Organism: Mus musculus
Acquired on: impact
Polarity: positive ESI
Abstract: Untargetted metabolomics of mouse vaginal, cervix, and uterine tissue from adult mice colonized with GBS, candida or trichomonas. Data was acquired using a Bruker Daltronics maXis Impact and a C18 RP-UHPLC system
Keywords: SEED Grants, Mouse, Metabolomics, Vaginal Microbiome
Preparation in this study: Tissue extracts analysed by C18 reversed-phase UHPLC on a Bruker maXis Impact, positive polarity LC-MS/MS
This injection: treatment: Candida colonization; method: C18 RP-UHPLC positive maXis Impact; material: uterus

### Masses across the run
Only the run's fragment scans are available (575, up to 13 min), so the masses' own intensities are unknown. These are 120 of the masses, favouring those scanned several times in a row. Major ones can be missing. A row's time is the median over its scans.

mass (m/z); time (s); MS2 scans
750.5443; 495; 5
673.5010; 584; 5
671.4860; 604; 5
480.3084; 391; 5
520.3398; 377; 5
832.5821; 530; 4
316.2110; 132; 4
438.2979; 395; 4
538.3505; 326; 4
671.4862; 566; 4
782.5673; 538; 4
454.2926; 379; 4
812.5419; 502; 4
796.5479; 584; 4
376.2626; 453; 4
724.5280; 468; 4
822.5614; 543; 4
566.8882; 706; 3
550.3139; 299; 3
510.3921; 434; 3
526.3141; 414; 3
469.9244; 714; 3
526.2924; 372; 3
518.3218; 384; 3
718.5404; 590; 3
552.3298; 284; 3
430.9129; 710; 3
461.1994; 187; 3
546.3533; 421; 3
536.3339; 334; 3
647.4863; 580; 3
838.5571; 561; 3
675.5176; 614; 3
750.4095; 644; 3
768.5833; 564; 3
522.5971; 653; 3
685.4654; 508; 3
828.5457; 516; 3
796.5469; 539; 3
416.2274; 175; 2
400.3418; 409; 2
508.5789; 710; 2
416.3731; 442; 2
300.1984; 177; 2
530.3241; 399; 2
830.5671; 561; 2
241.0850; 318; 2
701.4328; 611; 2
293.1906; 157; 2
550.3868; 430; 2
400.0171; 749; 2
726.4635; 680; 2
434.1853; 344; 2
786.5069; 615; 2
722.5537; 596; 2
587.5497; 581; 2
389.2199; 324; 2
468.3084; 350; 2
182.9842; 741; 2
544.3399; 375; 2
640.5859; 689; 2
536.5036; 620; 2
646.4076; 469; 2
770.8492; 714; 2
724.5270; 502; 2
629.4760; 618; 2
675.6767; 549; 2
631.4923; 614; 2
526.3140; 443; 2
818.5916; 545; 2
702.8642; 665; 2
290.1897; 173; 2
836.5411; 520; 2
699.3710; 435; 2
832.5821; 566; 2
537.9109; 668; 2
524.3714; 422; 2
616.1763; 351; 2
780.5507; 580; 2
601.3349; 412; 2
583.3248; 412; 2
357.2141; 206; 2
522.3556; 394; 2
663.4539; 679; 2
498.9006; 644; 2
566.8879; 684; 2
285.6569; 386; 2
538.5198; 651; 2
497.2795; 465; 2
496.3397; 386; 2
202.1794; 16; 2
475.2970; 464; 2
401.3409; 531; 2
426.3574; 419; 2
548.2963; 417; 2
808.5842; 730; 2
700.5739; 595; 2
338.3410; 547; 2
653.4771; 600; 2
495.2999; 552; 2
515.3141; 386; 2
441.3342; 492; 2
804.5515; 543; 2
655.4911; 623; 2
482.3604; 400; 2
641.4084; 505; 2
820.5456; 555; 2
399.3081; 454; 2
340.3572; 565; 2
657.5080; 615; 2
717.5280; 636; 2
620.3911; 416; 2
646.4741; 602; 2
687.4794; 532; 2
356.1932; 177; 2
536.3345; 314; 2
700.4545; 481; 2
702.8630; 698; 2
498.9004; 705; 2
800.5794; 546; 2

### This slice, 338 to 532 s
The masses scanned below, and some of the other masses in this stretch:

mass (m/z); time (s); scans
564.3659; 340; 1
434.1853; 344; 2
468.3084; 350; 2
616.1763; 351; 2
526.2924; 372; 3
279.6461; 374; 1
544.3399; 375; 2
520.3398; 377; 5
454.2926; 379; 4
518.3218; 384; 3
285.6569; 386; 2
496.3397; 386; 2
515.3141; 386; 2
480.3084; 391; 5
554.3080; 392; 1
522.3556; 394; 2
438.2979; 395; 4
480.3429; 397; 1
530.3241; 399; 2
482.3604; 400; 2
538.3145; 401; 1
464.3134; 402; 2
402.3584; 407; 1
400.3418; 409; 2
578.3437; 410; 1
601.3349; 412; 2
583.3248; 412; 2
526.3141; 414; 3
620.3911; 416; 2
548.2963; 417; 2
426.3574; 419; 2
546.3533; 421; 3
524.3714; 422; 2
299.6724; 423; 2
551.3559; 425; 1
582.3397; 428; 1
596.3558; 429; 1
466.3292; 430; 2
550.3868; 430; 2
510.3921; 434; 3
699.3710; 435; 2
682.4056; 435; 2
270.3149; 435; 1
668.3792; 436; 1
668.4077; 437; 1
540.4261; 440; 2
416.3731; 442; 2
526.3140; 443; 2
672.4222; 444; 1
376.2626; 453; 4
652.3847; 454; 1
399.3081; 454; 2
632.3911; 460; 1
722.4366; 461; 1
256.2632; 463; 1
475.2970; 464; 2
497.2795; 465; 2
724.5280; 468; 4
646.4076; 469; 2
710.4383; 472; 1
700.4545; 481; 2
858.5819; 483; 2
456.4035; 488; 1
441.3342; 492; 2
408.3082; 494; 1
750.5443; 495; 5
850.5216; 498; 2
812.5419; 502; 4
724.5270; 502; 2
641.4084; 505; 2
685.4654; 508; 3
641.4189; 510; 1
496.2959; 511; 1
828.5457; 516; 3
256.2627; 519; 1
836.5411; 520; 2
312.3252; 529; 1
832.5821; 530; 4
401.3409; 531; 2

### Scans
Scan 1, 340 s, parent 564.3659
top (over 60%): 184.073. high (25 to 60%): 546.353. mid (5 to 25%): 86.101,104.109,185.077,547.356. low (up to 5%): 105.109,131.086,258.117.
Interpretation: [M+H]+ of PC 20:1, C28H54NO8P. (p = 0.93).
Peaks:
- 546.353 C28H53NO7P+ loss of H2O
- 131.086 C10H11+

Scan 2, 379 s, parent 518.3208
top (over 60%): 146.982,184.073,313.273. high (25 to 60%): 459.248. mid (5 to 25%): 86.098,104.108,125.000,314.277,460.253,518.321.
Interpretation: Composition C24H50NNaO7P+; not identified further. (p = 1.00).
Peaks:
- 518.321 C24H50NNaO7P+ precursor
- 459.248 C21H41NaO7P+ loss of C3H9N
- 313.273 C19H37O3+
- 146.982 C2H5NaO4P+

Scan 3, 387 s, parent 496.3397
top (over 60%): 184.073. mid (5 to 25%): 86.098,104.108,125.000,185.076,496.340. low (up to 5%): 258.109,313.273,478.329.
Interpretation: Level 3: LPC 16:0 | C24H50NO7P | [M+H]+. The spectrum gives chain length, not branching or attachment site.
Peaks:
- 496.340 C24H51NO7P+ precursor
- 313.273 C19H37O3+
- 125.000 C2H6O4P+
- 104.108 C5H14NO+

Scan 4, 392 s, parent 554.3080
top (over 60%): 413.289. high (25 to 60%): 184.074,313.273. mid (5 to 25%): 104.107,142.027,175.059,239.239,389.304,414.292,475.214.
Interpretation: Composition C25H49NO10P+; not identified further. (p = 0.97).
Peaks:
- 413.289 C23H41O6+
- 313.273 C19H37O3+
- 142.027 C2H9NO4P+
- 104.107 C5H14NO+

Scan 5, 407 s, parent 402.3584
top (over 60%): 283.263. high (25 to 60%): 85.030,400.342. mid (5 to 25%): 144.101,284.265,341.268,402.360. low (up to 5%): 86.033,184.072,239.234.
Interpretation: Composition C23H48NO4+; not identified further. This scan alone may not settle the call.

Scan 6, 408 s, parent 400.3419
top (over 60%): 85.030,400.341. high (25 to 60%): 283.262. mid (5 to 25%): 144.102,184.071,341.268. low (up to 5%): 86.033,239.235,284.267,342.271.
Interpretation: Composition C23H46NO4+; not identified further. This scan alone may not settle the call.

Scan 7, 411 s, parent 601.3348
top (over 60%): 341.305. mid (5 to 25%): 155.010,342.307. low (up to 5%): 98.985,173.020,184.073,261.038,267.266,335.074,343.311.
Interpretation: Likely the lipid LPI 18:0 (C27H53O12P, [M+H]+). (p = 0.78).
Peaks:
- 341.305 C21H41O3+
- 155.010 C3H8O5P+

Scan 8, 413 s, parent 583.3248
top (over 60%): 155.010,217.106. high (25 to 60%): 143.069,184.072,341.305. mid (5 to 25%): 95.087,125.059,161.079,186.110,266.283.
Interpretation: No annotation.

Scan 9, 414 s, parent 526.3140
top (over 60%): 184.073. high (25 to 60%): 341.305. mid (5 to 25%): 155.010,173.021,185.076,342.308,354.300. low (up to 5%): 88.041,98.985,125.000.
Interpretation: A weak lead: LPS 18:0, C24H48NO9P, [M+H]+. (p = 0.57).
Peaks:
- 354.300 C21H40NO3+
- 341.305 C21H41O3+
- 173.021 C3H10O6P+
- 155.010 C3H8O5P+

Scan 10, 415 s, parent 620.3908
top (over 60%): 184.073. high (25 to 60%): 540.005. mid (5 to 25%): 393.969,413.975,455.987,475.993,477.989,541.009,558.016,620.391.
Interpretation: Best ion formula, uncertain: C31H59NO9P+.

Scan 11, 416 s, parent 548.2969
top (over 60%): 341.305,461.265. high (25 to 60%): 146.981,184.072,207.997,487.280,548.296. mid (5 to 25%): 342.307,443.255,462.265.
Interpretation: Comes out with scan 9, and together they fit one molecule, C24H48NO9P, as [M+H]+ there and [M+Na]+ here. A weak lead: LPS 18:0, C24H48NO9P, [M+Na]+. (p = 0.65).
Peaks:
- 548.296 C24H48NNaO9P+ precursor
- 487.280 C23H45NaO7P+ loss of CH3NO2
- 443.255 C23H40O6P+
- 341.305 C21H41O3+
- 207.997 C3H8NNaO6P+
- 146.981 C2H5NaO4P+

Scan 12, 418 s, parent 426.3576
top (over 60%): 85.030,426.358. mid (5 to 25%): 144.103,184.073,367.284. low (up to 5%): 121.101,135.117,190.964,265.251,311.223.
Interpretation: Composition C25H48NO4+; not identified further. This scan alone may not settle the call.

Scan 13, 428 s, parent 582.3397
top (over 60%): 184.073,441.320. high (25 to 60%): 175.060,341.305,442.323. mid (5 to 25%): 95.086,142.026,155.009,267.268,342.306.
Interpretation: Composition C27H53NO10P+; not identified further. (p = 0.97).
Peaks:
- 441.320 C25H45O6+
- 341.305 C21H41O3+
- 267.268 C18H35O+
- 175.060 C7H11O5+
- 155.009 C3H8O5P+
- 142.026 C2H9NO4P+
- 95.086 C7H11+

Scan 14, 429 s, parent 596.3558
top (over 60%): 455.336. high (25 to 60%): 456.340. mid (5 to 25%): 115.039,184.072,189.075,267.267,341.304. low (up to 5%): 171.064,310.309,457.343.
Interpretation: Composition C28H55NO10P+; not identified further. (p = 0.98).
Peaks:
- 455.336 C26H47O6+
- 341.304 C21H41O3+
- 310.309 C20H40NO+
- 267.267 C18H35O+
- 189.075 C8H13O5+
- 115.039 C5H7O3+

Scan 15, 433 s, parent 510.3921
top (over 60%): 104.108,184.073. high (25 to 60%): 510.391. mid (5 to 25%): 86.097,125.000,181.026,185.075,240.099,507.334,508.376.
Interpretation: Ion C26H57NO6P+, likely [M+H]+ of C26H56NO6P; structure open. This scan alone may not settle the call. (p = 0.92).
Peaks:
- 510.391 C26H57NO6P+ precursor
- 240.099 C8H19NO5P+
- 181.026 C5H10O5P+
- 125.000 C2H6O4P+
- 104.108 C5H14NO+
- 86.097 C5H12N+

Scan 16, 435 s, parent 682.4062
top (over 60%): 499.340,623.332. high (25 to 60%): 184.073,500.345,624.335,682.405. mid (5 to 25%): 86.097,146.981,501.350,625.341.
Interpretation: A weak lead: PC 26:3;O, C34H62NO9P, [M+Na]+. (p = 0.72).
Peaks:
- 682.405 C34H62NNaO9P+ precursor
- 623.332 C31H53NaO9P+ loss of C3H9N
- 146.981 C2H5NaO4P+
- 86.097 C5H12N+

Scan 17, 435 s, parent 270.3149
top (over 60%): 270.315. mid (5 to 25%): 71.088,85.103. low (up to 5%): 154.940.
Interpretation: Composition C18H40N+; not identified further.

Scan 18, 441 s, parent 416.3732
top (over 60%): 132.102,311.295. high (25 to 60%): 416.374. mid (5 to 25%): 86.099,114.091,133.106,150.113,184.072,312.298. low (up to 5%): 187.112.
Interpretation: Best ion formula, uncertain: C24H50NO4+. Another ion of the same compound would help confirm this. (p = 0.74).
Peaks:
- 416.374 C24H50NO4+ precursor
- 311.295 C20H39O2+
- 150.113 C6H16NO3+
- 132.102 C6H14NO2+
- 114.091 C6H12NO+

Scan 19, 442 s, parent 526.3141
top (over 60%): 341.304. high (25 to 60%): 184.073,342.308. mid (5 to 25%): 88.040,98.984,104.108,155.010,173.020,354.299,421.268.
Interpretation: A weak lead: LPS 18:0, C24H48NO9P, [M+H]+. (p = 0.57).
Peaks:
- 354.299 C21H40NO3+
- 341.304 C21H41O3+
- 173.020 C3H10O6P+
- 155.010 C3H8O5P+
- 104.108 C5H14NO+
- 98.984 H4O4P+

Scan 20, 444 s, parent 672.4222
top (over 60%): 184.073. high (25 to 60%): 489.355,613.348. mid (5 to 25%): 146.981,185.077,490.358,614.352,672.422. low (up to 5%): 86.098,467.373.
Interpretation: Best ion formula, uncertain: C33H64NNaO9P+. (p = 0.63).
Peaks:
- 672.422 C33H64NNaO9P+ precursor
- 613.348 C30H55NaO9P+ loss of C3H9N
- 467.373 C28H51O5+
- 146.981 C2H5NaO4P+

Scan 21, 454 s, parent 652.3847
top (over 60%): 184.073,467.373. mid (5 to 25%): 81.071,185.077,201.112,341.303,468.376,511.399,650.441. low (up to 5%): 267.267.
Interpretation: Ion C31H59NO11P+, likely [M+H]+ of C31H58NO11P; structure open. (p = 0.84).
Peaks:
- 511.399 C30H55O6+
- 467.373 C28H51O5+
- 341.303 C21H41O3+
- 267.267 C18H35O+
- 201.112 C10H17O4+

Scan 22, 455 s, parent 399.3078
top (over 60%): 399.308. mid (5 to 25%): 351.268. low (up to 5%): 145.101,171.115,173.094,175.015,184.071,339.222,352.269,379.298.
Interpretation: Small ions: 145.101 C11H13+.

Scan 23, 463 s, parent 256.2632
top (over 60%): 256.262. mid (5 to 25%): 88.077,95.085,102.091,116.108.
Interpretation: Composition C16H34NO+; not identified further. This scan alone may not settle the call.

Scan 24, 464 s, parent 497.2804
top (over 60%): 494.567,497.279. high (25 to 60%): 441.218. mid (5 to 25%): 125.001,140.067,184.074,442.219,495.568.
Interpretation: Best ion formula, uncertain: C24H41N4O5S+. This scan alone may not settle the call.

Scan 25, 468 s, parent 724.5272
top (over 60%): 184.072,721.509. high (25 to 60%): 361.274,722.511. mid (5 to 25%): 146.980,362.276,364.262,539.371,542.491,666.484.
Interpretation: Composition C41H75NO7P+; not identified further. (p = 0.99). Likely class: Glycerophospholipids.
Peaks:
- 666.484 C38H69NO6P+ loss of C3H6O
- 542.491 C36H64NO2+
- 361.274 C23H37O3+

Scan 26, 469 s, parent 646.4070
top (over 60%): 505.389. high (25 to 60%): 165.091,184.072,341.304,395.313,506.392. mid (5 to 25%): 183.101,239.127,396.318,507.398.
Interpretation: Composition C33H61NO9P+; not identified further. (p = 0.93).
Peaks:
- 505.389 C31H53O5+
- 341.304 C21H41O3+
- 239.127 C13H19O4+
- 183.101 C10H15O3+
- 165.091 C10H13O2+

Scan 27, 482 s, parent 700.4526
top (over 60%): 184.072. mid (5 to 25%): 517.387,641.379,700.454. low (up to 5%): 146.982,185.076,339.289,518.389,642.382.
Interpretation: Composition C35H68NNaO9P+; not identified further. (p = 0.96). Likely class: Glycerophospholipids. This scan alone may not settle the call.
Peaks:
- 700.454 C35H68NNaO9P+ precursor
- 641.379 C32H59NaO9P+ loss of C3H9N

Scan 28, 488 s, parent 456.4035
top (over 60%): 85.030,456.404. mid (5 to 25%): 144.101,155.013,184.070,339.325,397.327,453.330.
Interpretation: Composition C27H54NO4+; not identified further.

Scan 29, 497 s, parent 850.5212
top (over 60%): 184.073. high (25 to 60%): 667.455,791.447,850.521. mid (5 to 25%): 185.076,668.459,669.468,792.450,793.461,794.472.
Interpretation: Best ion formula, uncertain: C44H78NNaO11P+. Another ion of the same compound would help confirm this. (p = 0.56).
Peaks:
- 850.521 C44H78NNaO11P+ precursor
- 793.461 C41H71NaO11P+ loss of C3H7N
- 791.447 C41H69NaO11P+ loss of C3H9N

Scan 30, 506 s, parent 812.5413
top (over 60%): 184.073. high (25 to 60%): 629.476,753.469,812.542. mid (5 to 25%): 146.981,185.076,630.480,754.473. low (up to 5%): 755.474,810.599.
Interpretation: Best ion formula, uncertain: C42H80NNaO10P+. (p = 0.62).
Peaks:
- 812.542 C42H80NNaO10P+ precursor
- 753.469 C39H71NaO10P+ loss of C3H9N
- 146.981 C2H5NaO4P+

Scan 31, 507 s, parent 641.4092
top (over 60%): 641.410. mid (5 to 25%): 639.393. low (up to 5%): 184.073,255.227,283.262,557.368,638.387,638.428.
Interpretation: Ranked ion formulas (unconfirmed): C31H61O13+, score 0.31.

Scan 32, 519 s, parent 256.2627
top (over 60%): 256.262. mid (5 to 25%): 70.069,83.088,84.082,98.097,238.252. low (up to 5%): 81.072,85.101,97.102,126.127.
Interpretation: Composition C16H34NO+; not identified further. This scan alone may not settle the call.

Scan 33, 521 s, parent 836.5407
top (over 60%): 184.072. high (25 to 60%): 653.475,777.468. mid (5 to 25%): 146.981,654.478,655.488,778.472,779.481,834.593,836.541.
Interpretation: Ion C46H79NO10P+, likely [M+H]+ of C46H78NO10P; structure open. This scan alone may not settle the call. (p = 0.72).
Peaks:
- 836.541 C46H79NO10P+ precursor
- 777.468 C43H70O10P+ loss of C3H9N
- 655.488 C34H72O9P+

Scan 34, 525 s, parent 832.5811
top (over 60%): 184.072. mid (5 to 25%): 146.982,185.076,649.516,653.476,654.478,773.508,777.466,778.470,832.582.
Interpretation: Likely the lipid PC 40:7 (C48H82NO8P, [M+H]+). This scan alone may not settle the call. (p = 0.74).
Peaks:
- 832.582 C48H83NO8P+ precursor
- 773.508 C45H74O8P+ loss of C3H9N

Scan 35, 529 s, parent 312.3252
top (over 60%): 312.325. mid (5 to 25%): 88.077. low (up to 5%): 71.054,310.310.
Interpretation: Composition C20H42NO+; not identified further. This scan alone may not settle the call.

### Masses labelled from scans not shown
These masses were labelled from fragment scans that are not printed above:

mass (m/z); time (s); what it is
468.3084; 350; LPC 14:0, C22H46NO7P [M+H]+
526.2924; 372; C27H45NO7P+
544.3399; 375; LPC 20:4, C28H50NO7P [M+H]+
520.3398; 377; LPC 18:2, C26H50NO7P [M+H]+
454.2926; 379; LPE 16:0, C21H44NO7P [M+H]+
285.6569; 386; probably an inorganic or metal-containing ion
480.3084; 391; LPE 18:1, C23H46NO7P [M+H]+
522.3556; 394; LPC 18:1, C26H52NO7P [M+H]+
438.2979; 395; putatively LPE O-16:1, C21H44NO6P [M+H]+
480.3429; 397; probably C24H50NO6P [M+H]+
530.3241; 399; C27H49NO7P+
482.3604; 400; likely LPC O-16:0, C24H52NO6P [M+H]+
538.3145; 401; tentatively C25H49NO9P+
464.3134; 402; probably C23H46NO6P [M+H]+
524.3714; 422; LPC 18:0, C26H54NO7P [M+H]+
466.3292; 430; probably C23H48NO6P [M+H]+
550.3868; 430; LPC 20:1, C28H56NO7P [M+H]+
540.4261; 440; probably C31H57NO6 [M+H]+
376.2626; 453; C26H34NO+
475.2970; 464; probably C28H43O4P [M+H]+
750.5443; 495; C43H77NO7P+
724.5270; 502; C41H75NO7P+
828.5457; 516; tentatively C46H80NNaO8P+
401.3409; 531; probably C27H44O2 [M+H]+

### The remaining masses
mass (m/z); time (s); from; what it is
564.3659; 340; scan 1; PC 20:1, C28H54NO8P [M+H]+
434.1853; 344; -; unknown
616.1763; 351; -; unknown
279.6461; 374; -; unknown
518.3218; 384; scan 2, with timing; probably [M+Na]+ of the molecule that gives 496.3397 (LPC 16:0)
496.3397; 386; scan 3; LPC 16:0, C24H50NO7P [M+H]+
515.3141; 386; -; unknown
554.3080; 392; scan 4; C25H49NO10P+
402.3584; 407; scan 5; probably C23H48NO4+
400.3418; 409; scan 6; probably C23H46NO4+
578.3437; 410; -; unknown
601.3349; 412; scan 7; likely LPI 18:0, C27H53O12P [M+H]+
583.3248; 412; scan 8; unknown
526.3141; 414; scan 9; tentatively LPS 18:0, C24H48NO9P [M+H]+
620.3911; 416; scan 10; tentatively C31H59NO9P+
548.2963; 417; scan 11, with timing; probably [M+Na]+ of the molecule that gives 526.3141 (tentatively LPS 18:0)
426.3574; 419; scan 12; probably C25H48NO4+
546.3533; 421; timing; probably [M+Na]+ of the molecule that gives 524.3714 (LPC 18:0)
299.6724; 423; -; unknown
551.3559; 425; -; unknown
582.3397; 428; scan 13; C27H53NO10P+
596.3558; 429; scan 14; C28H55NO10P+
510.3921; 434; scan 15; probably C26H56NO6P [M+H]+
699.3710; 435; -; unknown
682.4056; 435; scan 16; tentatively PC 26:3;O, C34H62NO9P [M+Na]+
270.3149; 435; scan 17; probably C18H40N+
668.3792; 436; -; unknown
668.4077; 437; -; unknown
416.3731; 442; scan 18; tentatively C24H50NO4+
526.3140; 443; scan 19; tentatively LPS 18:0, C24H48NO9P [M+H]+
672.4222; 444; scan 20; tentatively C33H64NNaO9P+
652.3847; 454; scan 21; probably C31H58NO11P [M+H]+
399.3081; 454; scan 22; unknown
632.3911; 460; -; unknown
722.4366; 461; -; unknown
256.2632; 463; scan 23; probably C16H34NO+
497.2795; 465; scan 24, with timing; tentatively C24H41N4O5S+, though it may just be [M+Na]+ of the molecule that gives 475.2970 (C28H43O4P)
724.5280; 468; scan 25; C41H75NO7P+
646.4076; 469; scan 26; C33H61NO9P+
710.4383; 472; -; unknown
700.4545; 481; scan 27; probably C35H68NNaO9P+
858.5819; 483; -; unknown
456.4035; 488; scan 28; probably C27H54NO4+
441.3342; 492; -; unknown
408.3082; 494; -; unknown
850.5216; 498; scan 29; tentatively C44H78NNaO11P+
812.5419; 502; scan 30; tentatively C42H80NNaO10P+
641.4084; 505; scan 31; unknown
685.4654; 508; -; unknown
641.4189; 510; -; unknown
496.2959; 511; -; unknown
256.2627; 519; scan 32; probably C16H34NO+
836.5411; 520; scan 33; probably C46H78NO10P [M+H]+
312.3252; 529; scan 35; probably C20H42NO+
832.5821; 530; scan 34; likely PC 40:7, C48H82NO8P [M+H]+

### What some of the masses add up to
- At 386 s, 2 masses probably come from one molecule, LPC 16:0 (C24H50NO7P): 496.3397 [M+H]+ and 518.3218 [M+Na]+.
- At 414 s, 2 masses probably come from one molecule, tentatively LPS 18:0 (C24H48NO9P): 526.3141 [M+H]+ and 548.2963 [M+Na]+.
- At 422 s, 2 masses probably come from one molecule, LPC 18:0 (C26H54NO7P): 524.3714 [M+H]+ and 546.3533 [M+Na]+.